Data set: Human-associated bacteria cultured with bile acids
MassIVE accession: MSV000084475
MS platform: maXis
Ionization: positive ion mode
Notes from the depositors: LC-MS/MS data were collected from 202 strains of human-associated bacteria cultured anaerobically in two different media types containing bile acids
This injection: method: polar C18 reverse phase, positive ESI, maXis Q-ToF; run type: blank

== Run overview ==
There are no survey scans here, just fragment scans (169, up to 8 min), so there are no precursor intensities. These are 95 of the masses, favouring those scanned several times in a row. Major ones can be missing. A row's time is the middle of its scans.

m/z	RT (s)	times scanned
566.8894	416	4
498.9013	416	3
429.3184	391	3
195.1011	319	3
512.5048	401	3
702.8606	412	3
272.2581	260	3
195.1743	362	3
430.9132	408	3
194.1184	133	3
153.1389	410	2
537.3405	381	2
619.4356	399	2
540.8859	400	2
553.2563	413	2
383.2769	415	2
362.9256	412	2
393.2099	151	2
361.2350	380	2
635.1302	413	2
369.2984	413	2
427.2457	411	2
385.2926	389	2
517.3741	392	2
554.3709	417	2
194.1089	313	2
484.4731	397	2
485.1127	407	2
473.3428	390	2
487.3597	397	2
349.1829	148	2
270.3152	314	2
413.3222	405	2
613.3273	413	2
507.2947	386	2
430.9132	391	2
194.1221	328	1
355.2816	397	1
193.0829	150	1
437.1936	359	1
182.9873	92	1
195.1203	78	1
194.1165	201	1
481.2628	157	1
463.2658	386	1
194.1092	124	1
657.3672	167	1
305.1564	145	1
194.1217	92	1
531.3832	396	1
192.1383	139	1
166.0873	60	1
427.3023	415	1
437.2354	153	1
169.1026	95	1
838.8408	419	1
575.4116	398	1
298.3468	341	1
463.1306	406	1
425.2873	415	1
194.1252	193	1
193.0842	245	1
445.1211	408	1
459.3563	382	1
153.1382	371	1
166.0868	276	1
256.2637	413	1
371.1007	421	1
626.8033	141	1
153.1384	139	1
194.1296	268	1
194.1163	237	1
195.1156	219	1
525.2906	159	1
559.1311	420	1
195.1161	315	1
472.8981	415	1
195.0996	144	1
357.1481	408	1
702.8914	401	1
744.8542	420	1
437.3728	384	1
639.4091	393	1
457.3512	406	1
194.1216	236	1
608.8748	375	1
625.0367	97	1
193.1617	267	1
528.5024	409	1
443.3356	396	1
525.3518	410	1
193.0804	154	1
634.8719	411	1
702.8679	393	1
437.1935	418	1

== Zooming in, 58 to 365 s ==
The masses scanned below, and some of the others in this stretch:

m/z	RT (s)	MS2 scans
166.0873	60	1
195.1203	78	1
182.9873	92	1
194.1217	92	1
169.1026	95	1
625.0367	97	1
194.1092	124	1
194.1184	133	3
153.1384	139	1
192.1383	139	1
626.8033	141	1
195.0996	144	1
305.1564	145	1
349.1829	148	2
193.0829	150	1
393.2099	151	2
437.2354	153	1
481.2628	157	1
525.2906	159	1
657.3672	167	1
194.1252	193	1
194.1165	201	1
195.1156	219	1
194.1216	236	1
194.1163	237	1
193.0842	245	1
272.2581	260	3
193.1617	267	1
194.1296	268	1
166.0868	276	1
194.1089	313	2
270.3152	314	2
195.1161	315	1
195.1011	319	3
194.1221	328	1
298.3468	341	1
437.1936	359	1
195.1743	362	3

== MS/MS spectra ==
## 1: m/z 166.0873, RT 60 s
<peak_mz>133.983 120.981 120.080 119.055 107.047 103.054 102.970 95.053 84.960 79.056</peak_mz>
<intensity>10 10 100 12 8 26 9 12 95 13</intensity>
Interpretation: Tentative composition C9H12NO2+. This scan alone may not settle the call. Much of the strong signal is not assigned to this ion.

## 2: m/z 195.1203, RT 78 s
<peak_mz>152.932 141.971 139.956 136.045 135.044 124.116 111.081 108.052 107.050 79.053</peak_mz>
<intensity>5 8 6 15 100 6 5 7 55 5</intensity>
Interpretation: Tentative composition C11H16NO2+. The selected precursor is its M+1 isotope peak. Estimated probability 0.89.

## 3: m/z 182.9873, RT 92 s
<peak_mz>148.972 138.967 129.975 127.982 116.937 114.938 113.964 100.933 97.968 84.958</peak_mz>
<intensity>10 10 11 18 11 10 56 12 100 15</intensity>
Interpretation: Reads as inorganic or metal-containing ion. Estimated probability 0.65.

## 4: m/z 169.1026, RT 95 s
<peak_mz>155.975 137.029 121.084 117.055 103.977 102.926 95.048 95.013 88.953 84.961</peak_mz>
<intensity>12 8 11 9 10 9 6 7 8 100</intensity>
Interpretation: Unknown.

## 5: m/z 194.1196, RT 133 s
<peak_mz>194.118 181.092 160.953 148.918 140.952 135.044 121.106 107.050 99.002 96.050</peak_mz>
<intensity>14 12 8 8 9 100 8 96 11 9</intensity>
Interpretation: Low-mass fragments fit 107.050 C7H7O+.

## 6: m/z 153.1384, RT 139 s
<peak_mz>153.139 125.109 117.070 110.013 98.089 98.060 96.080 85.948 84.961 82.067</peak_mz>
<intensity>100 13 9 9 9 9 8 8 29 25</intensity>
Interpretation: Tentative composition C9H17N2+.

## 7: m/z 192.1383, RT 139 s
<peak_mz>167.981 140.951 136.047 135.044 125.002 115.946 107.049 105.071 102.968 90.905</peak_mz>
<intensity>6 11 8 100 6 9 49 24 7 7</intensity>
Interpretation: Composition C12H18NO+; not identified further. This scan alone may not settle the call. Much of the strong signal is not assigned to this ion.

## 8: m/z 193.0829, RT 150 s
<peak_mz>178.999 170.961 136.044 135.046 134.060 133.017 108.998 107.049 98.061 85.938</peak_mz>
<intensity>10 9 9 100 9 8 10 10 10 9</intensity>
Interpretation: Tentative composition C9H14NaO3+. This scan alone may not settle the call.

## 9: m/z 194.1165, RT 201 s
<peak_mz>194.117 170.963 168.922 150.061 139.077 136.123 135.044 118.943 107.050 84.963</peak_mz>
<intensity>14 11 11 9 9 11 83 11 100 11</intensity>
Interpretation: Composition C11H16NO2+; not identified further. This scan alone may not settle the call. Estimated probability 0.96.
Peaks: 107.050 = C7H7O+ | 135.044 = C8H7O2+

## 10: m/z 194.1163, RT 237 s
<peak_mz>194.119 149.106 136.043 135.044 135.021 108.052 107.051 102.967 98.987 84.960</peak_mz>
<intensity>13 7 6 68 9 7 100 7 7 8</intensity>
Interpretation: Composition C11H16NO2+; not identified further. This scan alone may not settle the call.

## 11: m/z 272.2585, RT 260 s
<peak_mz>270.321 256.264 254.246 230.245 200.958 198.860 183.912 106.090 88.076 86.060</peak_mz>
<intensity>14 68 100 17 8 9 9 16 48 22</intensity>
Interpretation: Composition C16H34NO2+; not identified further.

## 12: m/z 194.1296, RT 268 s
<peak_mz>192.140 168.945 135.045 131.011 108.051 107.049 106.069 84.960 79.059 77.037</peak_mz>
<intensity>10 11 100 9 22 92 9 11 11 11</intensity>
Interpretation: Tentative composition C10H16N3O+. The call may need more than this one scan. Much of the strong signal is not assigned to this ion.

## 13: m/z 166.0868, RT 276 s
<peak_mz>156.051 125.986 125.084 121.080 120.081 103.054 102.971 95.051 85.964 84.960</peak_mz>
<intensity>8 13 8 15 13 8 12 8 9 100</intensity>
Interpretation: Composition C9H12NO2+; not identified further. Much of the strong signal is not assigned to this ion.

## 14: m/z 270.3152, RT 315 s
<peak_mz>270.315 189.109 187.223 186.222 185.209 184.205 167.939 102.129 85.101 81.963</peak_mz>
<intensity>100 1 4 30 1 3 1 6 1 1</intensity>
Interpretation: Composition C18H40N+; not identified further. Estimated probability 0.91. Likely class: Organonitrogen compounds. This scan alone may not settle the call.
Peaks: 184.205 = C12H26N+ | 186.222 = C12H28N+ | 270.315 = precursor

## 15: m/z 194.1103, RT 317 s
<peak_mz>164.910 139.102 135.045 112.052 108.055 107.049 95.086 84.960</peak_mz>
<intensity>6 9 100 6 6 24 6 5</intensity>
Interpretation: Not annotated.

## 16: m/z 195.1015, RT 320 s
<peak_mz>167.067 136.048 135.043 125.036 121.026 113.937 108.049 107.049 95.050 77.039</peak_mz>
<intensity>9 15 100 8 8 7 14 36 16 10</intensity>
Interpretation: Composition C11H15O3+; not identified further. This scan alone may not settle the call.

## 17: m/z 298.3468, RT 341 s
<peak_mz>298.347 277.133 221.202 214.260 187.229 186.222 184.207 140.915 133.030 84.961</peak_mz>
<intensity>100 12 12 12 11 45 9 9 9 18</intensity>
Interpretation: Tentative composition C20H44N+.

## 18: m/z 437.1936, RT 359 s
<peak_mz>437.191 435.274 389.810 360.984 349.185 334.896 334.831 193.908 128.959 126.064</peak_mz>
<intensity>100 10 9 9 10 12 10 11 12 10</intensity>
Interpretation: Tentative composition C24H30NaO6+. This scan alone may not settle the call.

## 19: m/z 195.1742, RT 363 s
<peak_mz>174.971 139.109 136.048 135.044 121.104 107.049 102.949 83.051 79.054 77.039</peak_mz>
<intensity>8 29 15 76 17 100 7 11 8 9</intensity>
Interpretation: Likely formula C13H22O ([M+H]+, ion C13H23O+). Much of the strong signal is not assigned to this ion.

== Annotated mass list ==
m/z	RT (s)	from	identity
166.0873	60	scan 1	tentatively C9H12NO2+ (the spectrum may be mixed)
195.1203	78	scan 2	perhaps an isotope peak of C11H16NO2+
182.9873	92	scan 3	probably an inorganic or metal-containing ion
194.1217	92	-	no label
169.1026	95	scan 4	no label
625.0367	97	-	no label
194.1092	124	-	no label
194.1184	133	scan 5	no label
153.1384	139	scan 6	tentatively C9H17N2+
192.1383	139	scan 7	probably C12H18NO+ (the spectrum may be mixed)
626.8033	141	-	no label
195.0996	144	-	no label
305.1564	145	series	probably an ethoxylated polymer, one of a series with steps of C2H4O
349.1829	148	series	probably an ethoxylated polymer, one of a series with steps of C2H4O
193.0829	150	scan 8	tentatively C9H14NaO3+
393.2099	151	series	probably an ethoxylated polymer, one of a series with steps of C2H4O
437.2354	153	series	probably an ethoxylated polymer, one of a series with steps of C2H4O
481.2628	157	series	probably an ethoxylated polymer, one of a series with steps of C2H4O
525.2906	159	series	probably an ethoxylated polymer, one of a series with steps of C2H4O
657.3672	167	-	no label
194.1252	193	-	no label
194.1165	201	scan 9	probably C11H16NO2+
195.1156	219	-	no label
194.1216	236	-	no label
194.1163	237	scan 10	probably C11H16NO2+
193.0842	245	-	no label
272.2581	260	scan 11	probably C16H34NO2+
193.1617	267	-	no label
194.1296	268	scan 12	tentatively C10H16N3O+ (the spectrum may be mixed)
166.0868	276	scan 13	probably C9H12NO2+ (the spectrum may be mixed)
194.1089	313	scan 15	no label
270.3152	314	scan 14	probably C18H40N+
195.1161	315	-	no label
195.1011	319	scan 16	probably C11H15O3+
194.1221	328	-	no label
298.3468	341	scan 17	tentatively C20H44N+
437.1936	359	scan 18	tentatively C24H30NaO6+
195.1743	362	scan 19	probably C13H22O [M+H]+ (the spectrum may be mixed)